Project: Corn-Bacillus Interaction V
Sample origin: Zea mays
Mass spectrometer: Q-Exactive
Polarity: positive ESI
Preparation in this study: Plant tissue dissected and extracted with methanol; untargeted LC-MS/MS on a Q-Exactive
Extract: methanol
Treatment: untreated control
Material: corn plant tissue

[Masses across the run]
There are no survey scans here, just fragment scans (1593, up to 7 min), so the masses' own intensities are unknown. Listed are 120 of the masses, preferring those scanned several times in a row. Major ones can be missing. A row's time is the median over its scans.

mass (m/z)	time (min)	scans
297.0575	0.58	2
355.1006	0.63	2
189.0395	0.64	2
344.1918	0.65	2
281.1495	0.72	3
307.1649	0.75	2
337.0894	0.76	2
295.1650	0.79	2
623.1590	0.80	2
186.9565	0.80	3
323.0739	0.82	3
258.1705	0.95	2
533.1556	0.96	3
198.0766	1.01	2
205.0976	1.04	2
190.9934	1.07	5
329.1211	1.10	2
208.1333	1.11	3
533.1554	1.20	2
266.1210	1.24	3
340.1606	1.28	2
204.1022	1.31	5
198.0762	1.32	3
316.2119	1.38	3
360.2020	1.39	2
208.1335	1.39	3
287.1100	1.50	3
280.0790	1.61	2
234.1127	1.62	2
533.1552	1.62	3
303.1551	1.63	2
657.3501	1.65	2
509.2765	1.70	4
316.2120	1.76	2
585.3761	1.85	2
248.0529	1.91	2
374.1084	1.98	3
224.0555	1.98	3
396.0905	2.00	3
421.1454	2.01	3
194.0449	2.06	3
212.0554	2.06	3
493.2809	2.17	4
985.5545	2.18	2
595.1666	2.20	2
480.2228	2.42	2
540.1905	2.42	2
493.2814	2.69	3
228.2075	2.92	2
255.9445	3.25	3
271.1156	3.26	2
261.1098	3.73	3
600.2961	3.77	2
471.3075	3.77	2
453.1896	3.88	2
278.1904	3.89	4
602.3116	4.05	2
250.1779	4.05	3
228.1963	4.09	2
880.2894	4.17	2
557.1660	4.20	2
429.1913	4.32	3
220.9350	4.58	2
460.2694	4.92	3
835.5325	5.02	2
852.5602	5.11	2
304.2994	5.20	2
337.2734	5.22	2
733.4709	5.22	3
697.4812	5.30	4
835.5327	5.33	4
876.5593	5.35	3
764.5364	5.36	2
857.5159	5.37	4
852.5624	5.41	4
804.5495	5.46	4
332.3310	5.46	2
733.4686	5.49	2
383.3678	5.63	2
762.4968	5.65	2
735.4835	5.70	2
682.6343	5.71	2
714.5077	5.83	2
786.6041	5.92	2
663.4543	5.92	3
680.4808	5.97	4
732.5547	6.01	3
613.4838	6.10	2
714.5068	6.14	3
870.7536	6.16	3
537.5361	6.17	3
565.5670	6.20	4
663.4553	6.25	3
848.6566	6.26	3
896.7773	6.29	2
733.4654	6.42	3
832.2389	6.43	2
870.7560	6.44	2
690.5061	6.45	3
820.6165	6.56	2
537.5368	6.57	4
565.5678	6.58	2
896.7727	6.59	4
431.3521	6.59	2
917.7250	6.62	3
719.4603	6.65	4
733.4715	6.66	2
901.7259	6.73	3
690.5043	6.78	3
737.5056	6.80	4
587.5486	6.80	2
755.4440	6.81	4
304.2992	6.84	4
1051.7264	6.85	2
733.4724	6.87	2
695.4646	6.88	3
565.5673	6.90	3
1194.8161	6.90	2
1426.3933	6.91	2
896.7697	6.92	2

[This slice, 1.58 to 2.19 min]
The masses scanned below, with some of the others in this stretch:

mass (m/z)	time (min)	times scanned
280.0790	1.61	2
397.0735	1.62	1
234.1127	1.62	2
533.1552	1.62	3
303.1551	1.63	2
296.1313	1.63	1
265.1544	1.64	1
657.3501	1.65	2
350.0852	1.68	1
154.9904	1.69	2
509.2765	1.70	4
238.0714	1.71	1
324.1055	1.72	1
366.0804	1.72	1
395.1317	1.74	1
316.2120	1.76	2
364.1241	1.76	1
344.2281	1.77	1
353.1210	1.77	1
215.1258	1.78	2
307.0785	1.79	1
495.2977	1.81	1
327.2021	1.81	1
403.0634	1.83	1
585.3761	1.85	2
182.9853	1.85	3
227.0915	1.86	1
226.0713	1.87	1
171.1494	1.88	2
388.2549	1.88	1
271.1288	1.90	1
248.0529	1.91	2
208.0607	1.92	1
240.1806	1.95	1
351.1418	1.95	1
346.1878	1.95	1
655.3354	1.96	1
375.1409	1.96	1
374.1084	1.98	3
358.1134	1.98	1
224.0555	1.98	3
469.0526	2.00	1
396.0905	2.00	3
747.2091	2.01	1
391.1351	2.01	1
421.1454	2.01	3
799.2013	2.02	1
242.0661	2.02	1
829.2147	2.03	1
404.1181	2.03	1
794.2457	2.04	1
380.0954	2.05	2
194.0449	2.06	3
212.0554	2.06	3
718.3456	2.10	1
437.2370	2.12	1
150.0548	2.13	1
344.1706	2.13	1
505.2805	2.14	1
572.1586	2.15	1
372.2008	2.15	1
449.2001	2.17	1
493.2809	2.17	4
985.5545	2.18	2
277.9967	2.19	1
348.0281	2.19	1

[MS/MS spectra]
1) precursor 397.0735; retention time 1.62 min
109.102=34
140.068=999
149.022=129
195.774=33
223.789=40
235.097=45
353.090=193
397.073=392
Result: Best ion formula, uncertain: C15H18NaO11+. A better scan would help confirm this. Some main peaks are unassigned, so the spectrum may be mixed.

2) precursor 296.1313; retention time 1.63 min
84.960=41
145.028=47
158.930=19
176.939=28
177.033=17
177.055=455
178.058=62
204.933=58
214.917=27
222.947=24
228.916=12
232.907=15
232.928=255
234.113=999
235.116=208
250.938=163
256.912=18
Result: Tentative formulas, best first: C15H22NO3S+ 0.31.

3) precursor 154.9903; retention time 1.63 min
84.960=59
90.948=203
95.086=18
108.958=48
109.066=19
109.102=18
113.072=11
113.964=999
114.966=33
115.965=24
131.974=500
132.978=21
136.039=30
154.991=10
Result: Likely inorganic or metal-containing ion. Confidence 0.80.

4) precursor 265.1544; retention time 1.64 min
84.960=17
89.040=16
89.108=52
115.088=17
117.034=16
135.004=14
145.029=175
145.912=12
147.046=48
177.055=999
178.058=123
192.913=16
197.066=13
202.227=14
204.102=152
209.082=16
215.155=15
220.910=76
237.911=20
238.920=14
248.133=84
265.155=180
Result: C14H21N2O3+; most likely C14H20N2O3 as [M+H]+. No structure assigned. A better scan would help confirm this. Confidence 0.74.
Ranked candidates for C14H20N2O3 [M+H]+:
  2-(5-aminopentanoylamino)-3-phenylpropanoic acid, NCCCCC(=O)NC(Cc1ccccc1)C(=O)O: 0.17
  other: 0.83
Peaks:
  m/z 89.108 C4H13N2+ (loss of C10H8O3)
  m/z 145.029 C9H5O2+
  m/z 177.055 C10H9O3+ (loss of C4H12N2)
  m/z 204.102 C12H14NO2+ (loss of C2H7NO)
  m/z 265.155 C14H21N2O3+ (precursor)

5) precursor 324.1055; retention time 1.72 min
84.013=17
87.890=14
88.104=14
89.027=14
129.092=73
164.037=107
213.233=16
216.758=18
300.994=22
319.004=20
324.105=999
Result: The ion is C13H19NNaO7+. Another ion of the same compound would help confirm this.

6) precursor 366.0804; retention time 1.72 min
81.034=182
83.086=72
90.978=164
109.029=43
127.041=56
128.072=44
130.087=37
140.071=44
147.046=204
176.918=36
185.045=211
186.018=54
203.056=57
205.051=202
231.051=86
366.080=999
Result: Best ion formula, uncertain: C14H17NNaO9+. Confidence 0.72.
Peaks:
  m/z 81.034 C5H5O+
  m/z 83.086 C6H11+
  m/z 109.029 C6H5O2+
  m/z 128.072 C6H10NO2+
  m/z 130.087 C6H12NO2+
  m/z 140.071 C7H10NO2+
  m/z 185.045 C8H9O5+ (loss of C6H8NNaO4)
  m/z 203.056 C8H11O6+ (loss of C6H6NNaO3)
  m/z 205.051 C11H9O4+ (loss of C3H8NNaO5)
  m/z 231.051 C9H11O7+ (loss of C5H6NNaO2)
  m/z 366.080 C14H17NNaO9+ (precursor)

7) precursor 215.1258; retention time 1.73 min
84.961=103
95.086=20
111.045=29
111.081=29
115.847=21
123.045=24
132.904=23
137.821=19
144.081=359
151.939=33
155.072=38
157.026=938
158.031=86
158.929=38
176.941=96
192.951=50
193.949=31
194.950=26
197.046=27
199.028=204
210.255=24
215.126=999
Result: Best ion formula, uncertain: C9H20NaO4+. Another ion of the same compound would help confirm this. Some main peaks are unassigned, so the spectrum may be mixed.

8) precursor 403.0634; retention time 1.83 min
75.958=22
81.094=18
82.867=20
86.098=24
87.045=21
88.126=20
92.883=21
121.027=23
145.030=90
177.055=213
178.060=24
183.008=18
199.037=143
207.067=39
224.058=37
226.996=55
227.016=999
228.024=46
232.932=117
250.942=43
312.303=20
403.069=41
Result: C17H16NaO10+; most likely C17H16O10 as [M+Na]+. No structure assigned. Confidence 0.97.
Peaks:
  m/z 177.055 C10H9O3+
  m/z 199.037 C10H8NaO3+
  m/z 227.016 C7H8NaO7+ (loss of C10H8O3)

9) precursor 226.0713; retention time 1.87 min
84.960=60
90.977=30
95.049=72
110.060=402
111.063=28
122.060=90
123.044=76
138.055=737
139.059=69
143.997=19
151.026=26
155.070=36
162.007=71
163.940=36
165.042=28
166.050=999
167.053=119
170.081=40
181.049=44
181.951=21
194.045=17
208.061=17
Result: Formula C10H11NO5, ion [M+H]+. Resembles HDMBOA (COc1ccc2c(c1)OC(O)C(=O)N2OC) but not peak for peak; possibly an isomer. (Organoheterocyclic compounds / Benzoxazines).
Peaks:
  m/z 110.060 C6H8NO+ (loss of C4H4O4)
  m/z 122.060 C7H8NO+ (loss of C3H4O4)
  m/z 138.055 C7H8NO2+ (loss of C3H4O3)
  m/z 155.070 C8H11O3+ (loss of C2HNO2)
  m/z 166.050 C8H8NO3+ (loss of C2H4O2)

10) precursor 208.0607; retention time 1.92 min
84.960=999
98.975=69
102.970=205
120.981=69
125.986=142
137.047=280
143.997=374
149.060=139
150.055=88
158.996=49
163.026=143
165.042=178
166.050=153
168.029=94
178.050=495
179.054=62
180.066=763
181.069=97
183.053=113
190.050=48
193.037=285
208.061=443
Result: Reads as calcium adduct ion (CaC4H14N3O4+). Confidence 0.82.

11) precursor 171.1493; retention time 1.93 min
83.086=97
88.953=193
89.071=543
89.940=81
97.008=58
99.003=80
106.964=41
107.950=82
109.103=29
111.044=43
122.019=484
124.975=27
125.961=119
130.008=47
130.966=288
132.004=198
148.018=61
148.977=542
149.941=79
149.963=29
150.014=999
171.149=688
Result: Best ion formula, uncertain: C9H19N2O+. May be an in-source fragment. Some main peaks are unassigned, so the spectrum may be mixed.

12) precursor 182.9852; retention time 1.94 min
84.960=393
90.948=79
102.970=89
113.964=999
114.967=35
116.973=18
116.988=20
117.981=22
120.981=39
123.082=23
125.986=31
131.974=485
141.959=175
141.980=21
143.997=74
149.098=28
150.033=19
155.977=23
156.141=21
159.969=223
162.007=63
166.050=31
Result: Likely inorganic or metal-containing ion. Confidence 0.80.

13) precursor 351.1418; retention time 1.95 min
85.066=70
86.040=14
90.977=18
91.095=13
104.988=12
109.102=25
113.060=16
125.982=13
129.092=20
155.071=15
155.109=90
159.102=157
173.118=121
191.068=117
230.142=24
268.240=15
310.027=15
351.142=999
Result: C16H24NaO7+; most likely C16H24O7 as [M+Na]+. No structure assigned. Another ion of the same compound would help confirm this. Confidence 0.92.
Peaks:
  m/z 85.066 C5H9O+
  m/z 109.102 C8H13+
  m/z 113.060 C6H9O2+
  m/z 155.071 C8H11O3+ (loss of C8H13NaO4)
  m/z 159.102 C8H15O3+ (loss of C8H9NaO4)
  m/z 173.118 C9H17O3+ (loss of C7H7NaO4)
  m/z 191.068 C9H12NaO3+ (loss of C7H12O4)
  m/z 351.142 C16H24NaO7+ (precursor)

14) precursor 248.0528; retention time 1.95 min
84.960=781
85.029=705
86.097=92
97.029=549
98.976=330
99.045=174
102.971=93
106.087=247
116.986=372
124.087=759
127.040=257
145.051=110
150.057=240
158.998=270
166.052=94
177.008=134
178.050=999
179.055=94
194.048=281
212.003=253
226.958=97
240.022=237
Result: Comes out with scan 9, and the two masses fit one molecule, C10H11NO5, as [M+H]+ there and [M+Na]+ here. The ion is then C10H11NNaO5+.

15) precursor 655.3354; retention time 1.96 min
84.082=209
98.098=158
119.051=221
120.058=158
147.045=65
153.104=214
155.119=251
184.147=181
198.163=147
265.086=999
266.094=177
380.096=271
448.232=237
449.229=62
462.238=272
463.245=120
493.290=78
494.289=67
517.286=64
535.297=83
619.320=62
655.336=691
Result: Best ion formula, uncertain: C34H47N4O9+. A better scan would help confirm this. Confidence 0.73.
Peaks:
  m/z 84.082 C5H10N+
  m/z 155.119 C8H15N2O+
  m/z 265.086 C17H13O3+
  m/z 448.232 C24H34NO7+
  m/z 449.229 C23H33N2O7+
  m/z 462.238 C27H32N3O4+ (loss of C7H15NO5)
  m/z 463.245 C24H35N2O7+ (loss of C10H12N2O2)
  m/z 493.290 C26H41N2O7+ (loss of C8H6N2O2)
  m/z 494.289 C30H40NO5+ (loss of C4H7N3O4)
  m/z 517.286 C23H41N4O9+ (loss of C11H6)
  m/z 655.336 C34H47N4O9+ (precursor)

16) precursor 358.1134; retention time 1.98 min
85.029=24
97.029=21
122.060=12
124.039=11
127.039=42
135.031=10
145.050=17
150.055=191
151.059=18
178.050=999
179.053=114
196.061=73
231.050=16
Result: [M+H]+ of C15H19NO9; probably HMBOA + O-Hex, COc1ccc2c(c1)OC(OC1OC(CO)C(O)C(O)C1O)C(=O)N2 or a near isomer. Confidence 0.75.
Peaks:
  m/z 127.039 C6H7O3+
  m/z 150.055 C8H8NO2+
  m/z 178.050 C9H8NO3+ (loss of C6H12O6)
  m/z 196.061 C9H10NO4+ (loss of C6H10O5)

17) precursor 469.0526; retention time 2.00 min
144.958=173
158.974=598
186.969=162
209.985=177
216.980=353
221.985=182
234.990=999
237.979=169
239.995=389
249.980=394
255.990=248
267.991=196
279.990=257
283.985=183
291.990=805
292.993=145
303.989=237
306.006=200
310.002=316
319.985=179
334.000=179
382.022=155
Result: Likely metal adduct ion. Confidence 0.52.

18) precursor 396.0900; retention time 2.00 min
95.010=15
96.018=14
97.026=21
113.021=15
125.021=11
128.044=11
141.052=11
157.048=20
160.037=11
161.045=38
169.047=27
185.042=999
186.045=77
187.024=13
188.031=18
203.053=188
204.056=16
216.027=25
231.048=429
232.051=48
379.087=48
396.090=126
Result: [M+Na]+ of C15H19NO10; probably DIMBOA + O-Hex, COc1ccc2c(c1)OC(OC1OC(CO)C(O)C(O)C1O)C(=O)N2O or a near isomer. Confidence 0.86.
Peaks:
  m/z 185.042 C6H10NaO5+
  m/z 203.053 C6H12NaO6+ (loss of C9H7NO4)
  m/z 231.048 C7H12NaO7+ (loss of C8H7NO3)
  m/z 396.090 C15H19NNaO10+ (precursor)

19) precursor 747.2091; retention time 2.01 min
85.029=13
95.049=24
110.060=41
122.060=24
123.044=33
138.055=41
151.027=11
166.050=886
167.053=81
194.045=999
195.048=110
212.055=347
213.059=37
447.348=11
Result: Best ion formula, uncertain: C30H39N2O20+. Confidence 0.88. Class: Organooxygen compounds.
Peaks:
  m/z 110.060 C6H8NO+
  m/z 138.055 C7H8NO2+
  m/z 166.050 C8H8NO3+
  m/z 194.045 C9H8NO4+
  m/z 212.055 C9H10NO5+

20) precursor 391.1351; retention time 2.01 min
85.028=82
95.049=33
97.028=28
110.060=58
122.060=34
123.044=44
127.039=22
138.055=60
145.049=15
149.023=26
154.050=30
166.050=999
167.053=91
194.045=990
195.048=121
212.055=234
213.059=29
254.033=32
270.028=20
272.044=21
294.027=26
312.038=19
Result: Elutes with scan 18, and the two masses fit one molecule, C15H19NO10, as [M+Na]+ there and [M+NH4]+ here. DIMBOA + O-Hex, COc1ccc2c(c1)OC(OC1OC(CO)C(O)C(O)C1O)C(=O)N2O or a close isomer (C15H19NO10, [M+NH4]+). Confidence 0.90. Class: Organooxygen compounds.
Peaks:
  m/z 85.028 C4H5O2+
  m/z 110.060 C6H8NO+
  m/z 123.044 C7H7O2+
  m/z 138.055 C7H8NO2+
  m/z 166.050 C8H8NO3+
  m/z 194.045 C9H8NO4+ (loss of C6H15NO6)
  m/z 212.055 C9H10NO5+ (loss of C6H13NO5)

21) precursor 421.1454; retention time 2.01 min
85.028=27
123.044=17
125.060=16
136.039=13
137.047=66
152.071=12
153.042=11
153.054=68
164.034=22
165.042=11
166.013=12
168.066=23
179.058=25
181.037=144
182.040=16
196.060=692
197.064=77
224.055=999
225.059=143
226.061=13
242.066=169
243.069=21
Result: [M+NH4]+ of C16H21NO11; probably COc1ccc2c(c1OC)OC(OC1OC(CO)C(O)C(O)C1O)C(=O)N2O or a near isomer. Confidence 0.72. Class: Organooxygen compounds.
Peaks:
  m/z 153.054 C8H9O3+
  m/z 181.037 C8H7NO4+•
  m/z 196.060 C9H10NO4+
  m/z 224.055 C10H10NO5+ (loss of C6H15NO6)
  m/z 242.066 C10H12NO6+ (loss of C6H13NO5)

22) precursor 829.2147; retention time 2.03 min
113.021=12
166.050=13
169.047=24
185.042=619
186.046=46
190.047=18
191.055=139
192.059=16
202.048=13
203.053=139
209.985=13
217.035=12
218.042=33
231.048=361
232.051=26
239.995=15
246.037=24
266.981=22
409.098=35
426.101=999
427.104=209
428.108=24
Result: Elutes with scan 21, and the two masses fit one molecule, C16H21NO11, as [M+NH4]+ there and [2M+Na]+ here. That would make the ion C32H42N2NaO22+.
Peaks:
  m/z 185.042 C6H10NaO5+
  m/z 191.055 C7H11O6+
  m/z 203.053 C6H12NaO6+
  m/z 231.048 C7H12NaO7+
  m/z 426.101 C16H21NNaO11+

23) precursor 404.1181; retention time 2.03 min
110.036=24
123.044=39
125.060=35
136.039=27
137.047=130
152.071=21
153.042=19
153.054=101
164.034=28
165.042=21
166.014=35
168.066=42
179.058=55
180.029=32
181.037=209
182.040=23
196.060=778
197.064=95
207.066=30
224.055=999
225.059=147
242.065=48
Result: Appears at about the same time as scan 21, and together they fit one molecule, C16H21NO11, as [M+NH4]+ there and [M+H]+ here. Tentatively COc1ccc2c(c1OC)OC(OC1OC(CO)C(O)C(O)C1O)C(=O)N2O or a related isomer (C16H21NO11, [M+H]+). Confidence 0.58. Class: Organooxygen compounds.
Peaks:
  m/z 137.047 C7H7NO2+•
  m/z 153.054 C8H9O3+
  m/z 168.066 C8H10NO3+
  m/z 181.037 C8H7NO4+•
  m/z 196.060 C9H10NO4+
  m/z 224.055 C10H10NO5+ (loss of C6H12O6)
  m/z 242.065 C10H12NO6+ (loss of C6H10O5)

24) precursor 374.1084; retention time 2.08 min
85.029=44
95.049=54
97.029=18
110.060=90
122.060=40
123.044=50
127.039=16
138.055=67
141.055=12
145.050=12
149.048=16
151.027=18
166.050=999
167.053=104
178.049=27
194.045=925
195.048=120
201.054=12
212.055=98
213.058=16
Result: Appears at about the same time as scan 18, and the two masses fit one molecule, C15H19NO10, as [M+Na]+ there and [M+H]+ here. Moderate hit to DIMBOA + O-Hex, COc1ccc2c(c1)OC(OC1OC(CO)C(O)C(O)C1O)C(=O)N2O; C15H19NO10 as [M+H]+. The formula is firmer than the structure. Compound class: Organic oxygen compounds > Organooxygen compounds.
Peaks:
  m/z 85.029 C4H5O2+
  m/z 95.049 C6H7O+
  m/z 110.060 C6H8NO+
  m/z 122.060 C7H8NO+
  m/z 138.055 C7H8NO2+
  m/z 166.050 C8H8NO3+
  m/z 178.049 C9H8NO3+ (loss of C6H12O7)
  m/z 194.045 C9H8NO4+ (loss of C6H12O6)
  m/z 212.055 C9H10NO5+ (loss of C6H10O5)

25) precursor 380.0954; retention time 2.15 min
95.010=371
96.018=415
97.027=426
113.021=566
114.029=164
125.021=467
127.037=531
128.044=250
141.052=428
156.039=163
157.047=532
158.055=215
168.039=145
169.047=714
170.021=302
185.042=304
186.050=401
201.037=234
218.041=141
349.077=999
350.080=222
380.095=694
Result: Appears at about the same time as scan 16, and the two masses fit one molecule, C15H19NO9, as [M+H]+ there and [M+Na]+ here. That would make the ion C15H19NNaO9+.
Ranked candidates for C15H19NO9 [M+Na]+:
  CON1C(=O)C(OC2OC(CO)C(O)C(O)C2O)Oc2ccccc21: 0.45
  other: 0.55
Peaks:
  m/z 95.010 C3H4NaO2+
  m/z 113.021 C3H6NaO3+
  m/z 125.021 C4H6NaO3+
  m/z 127.037 C4H8NaO3+
  m/z 141.052 C5H10NaO3+
  m/z 157.047 C5H10NaO4+
  m/z 169.047 C6H10NaO4+
  m/z 170.021 C8H5NNaO2+
  m/z 185.042 C6H10NaO5+ (loss of C9H9NO4)
  m/z 201.037 C6H10NaO6+ (loss of C9H9NO3)
  m/z 349.077 C14H16NNaO8+•
  m/z 380.095 C15H19NNaO9+ (precursor)

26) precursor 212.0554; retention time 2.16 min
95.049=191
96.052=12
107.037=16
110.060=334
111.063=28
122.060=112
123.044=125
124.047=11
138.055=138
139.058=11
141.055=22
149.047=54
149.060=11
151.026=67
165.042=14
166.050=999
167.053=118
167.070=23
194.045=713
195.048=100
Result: [M+H]+ of C9H9NO5, probably DIMBOA, COc1ccc2c(c1)OC(O)C(=O)N2O. Confidence 0.79. Class: Benzoxazines.
Ranked candidates for C9H9NO5 [M+H]+:
  DIMBOA, COc1ccc2c(c1)OC(O)C(=O)N2O: 0.79
  other: 0.21
Peaks:
  m/z 95.049 C6H7O+ (loss of C3H3NO4)
  m/z 110.060 C6H8NO+ (loss of C3H2O4)
  m/z 122.060 C7H8NO+ (loss of C2H2O4)
  m/z 123.044 C7H7O2+ (loss of C2H3NO3)
  m/z 138.055 C7H8NO2+ (loss of C2H2O3)
  m/z 166.050 C8H8NO3+ (loss of CH2O2)
  m/z 194.045 C9H8NO4+ (loss of H2O)

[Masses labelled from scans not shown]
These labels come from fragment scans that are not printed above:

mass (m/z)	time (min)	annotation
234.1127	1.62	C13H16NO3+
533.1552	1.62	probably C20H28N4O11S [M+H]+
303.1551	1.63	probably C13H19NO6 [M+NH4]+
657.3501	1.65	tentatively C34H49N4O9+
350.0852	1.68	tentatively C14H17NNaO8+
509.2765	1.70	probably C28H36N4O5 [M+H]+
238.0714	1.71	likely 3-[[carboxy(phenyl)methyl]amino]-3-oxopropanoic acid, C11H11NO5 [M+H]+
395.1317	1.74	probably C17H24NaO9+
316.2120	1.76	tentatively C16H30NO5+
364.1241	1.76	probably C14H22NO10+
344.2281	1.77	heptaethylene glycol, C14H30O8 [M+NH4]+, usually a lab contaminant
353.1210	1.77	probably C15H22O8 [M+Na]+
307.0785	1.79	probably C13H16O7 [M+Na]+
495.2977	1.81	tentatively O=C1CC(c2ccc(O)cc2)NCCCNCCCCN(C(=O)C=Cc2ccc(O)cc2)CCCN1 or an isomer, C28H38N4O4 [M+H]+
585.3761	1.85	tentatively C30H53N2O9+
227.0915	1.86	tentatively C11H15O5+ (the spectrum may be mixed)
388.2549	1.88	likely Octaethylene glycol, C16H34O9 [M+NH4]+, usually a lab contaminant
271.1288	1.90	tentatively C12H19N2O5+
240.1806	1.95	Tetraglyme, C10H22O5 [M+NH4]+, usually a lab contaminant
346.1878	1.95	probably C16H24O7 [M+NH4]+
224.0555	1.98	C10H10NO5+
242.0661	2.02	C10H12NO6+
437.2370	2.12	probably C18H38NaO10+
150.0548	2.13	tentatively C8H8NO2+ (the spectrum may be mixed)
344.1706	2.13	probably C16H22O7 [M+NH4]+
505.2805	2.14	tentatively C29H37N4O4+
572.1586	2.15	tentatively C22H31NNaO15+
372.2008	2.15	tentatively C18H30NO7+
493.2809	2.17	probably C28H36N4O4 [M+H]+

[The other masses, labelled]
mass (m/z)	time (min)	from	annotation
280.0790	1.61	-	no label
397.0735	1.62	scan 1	tentatively C15H18NaO11+ (the spectrum may be mixed)
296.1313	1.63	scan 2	no label
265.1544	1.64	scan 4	probably C14H20N2O3 [M+H]+
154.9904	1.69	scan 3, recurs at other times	probably an inorganic or metal-containing ion (perhaps background, or a peak's tail)
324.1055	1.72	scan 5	probably C13H19NNaO7+
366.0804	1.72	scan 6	tentatively C14H17NNaO9+
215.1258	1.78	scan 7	tentatively C9H20NaO4+ (the spectrum may be mixed)
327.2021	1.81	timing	probably [M+H]+ of the molecule that gives 344.2281 (heptaethylene glycol), usually a lab contaminant
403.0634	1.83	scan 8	probably C17H16O10 [M+Na]+
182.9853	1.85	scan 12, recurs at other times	probably an inorganic or metal-containing ion (perhaps background, or a peak's tail)
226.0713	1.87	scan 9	tentatively HDMBOA or an isomer, C10H11NO5 [M+H]+
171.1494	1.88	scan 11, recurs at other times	tentatively C9H19N2O+ (the spectrum may be mixed) (perhaps background, or a peak's tail)
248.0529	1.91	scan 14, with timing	probably [M+Na]+ of the molecule that gives 226.0713 (tentatively HDMBOA or an isomer)
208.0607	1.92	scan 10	probably a calcium adduct ion
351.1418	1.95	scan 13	probably C16H24O7 [M+Na]+
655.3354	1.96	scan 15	tentatively C34H47N4O9+
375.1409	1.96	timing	probably [M+NH4]+ of the molecule that gives 358.1134 (likely HMBOA + O-Hex or an isomer)
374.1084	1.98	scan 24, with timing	probably [M+H]+ of the molecule that gives 391.1351 (DIMBOA + O-Hex or an isomer)
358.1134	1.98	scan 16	likely HMBOA + O-Hex or an isomer, C15H19NO9 [M+H]+
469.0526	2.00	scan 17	probably a metal adduct ion
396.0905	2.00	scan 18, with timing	probably [M+Na]+ of the molecule that gives 391.1351 (DIMBOA + O-Hex or an isomer)
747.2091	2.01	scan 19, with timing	probably [2M+H]+ of the molecule that gives 391.1351 (DIMBOA + O-Hex or an isomer)
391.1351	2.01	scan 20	DIMBOA + O-Hex or an isomer, C15H19NO10 [M+NH4]+
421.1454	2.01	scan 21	likely COc1ccc2c(c1OC)OC(OC1OC(CO)C(O)C(O)C1O)C(=O)N2O or an isomer, C16H21NO11 [M+NH4]+
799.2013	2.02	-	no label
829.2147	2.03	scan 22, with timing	probably [2M+Na]+ of the molecule that gives 421.1454 (C16H21NO11)
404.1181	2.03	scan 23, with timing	probably [M+H]+ of the molecule that gives 421.1454 (C16H21NO11)
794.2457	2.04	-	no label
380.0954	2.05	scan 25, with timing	probably [M+Na]+ of the molecule that gives 358.1134 (likely HMBOA + O-Hex or an isomer)
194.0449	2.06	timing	probably [M+H-H2O]+ of the molecule that gives 212.0554 (likely DIMBOA)
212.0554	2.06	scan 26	likely DIMBOA, C9H9NO5 [M+H]+
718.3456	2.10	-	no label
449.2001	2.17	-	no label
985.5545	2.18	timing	probably [2M+H]+ of the molecule that gives 493.2809 (C28H36N4O4)
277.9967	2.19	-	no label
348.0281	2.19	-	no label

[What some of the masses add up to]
- At 1.77 min, 2 masses probably come from one molecule, heptaethylene glycol (C14H30O8), usually a lab contaminant: 344.2281 [M+NH4]+ and 327.2021 [M+H]+.
- At 1.87 min, 2 masses probably come from one molecule, tentatively HDMBOA or an isomer (C10H11NO5): 226.0713 [M+H]+ and 248.0529 [M+Na]+.
- At 1.98 min, 3 masses probably come from one molecule, likely HMBOA + O-Hex or an isomer (C15H19NO9): 358.1134 [M+H]+, 380.0954 [M+Na]+ and 375.1409 [M+NH4]+.
- At 2.01 min, 4 masses probably come from one molecule, DIMBOA + O-Hex or an isomer (C15H19NO10): 391.1351 [M+NH4]+, 374.1084 [M+H]+, 396.0905 [M+Na]+ and 747.2091 [2M+H]+.
- At 2.01 min, 3 masses probably come from one molecule, likely COc1ccc2c(c1OC)OC(OC1OC(CO)C(O)C(O)C1O)C(=O)N2O or an isomer (C16H21NO11): 421.1454 [M+NH4]+, 404.1181 [M+H]+ and 829.2147 [2M+Na]+.
- At 2.06 min, 2 masses probably come from one molecule, likely DIMBOA (C9H9NO5): 212.0554 [M+H]+ and 194.0449 [M+H-H2O]+.
- At 2.17 min, 2 masses probably come from one molecule, C28H36N4O4: 493.2809 [M+H]+ and 985.5545 [2M+H]+.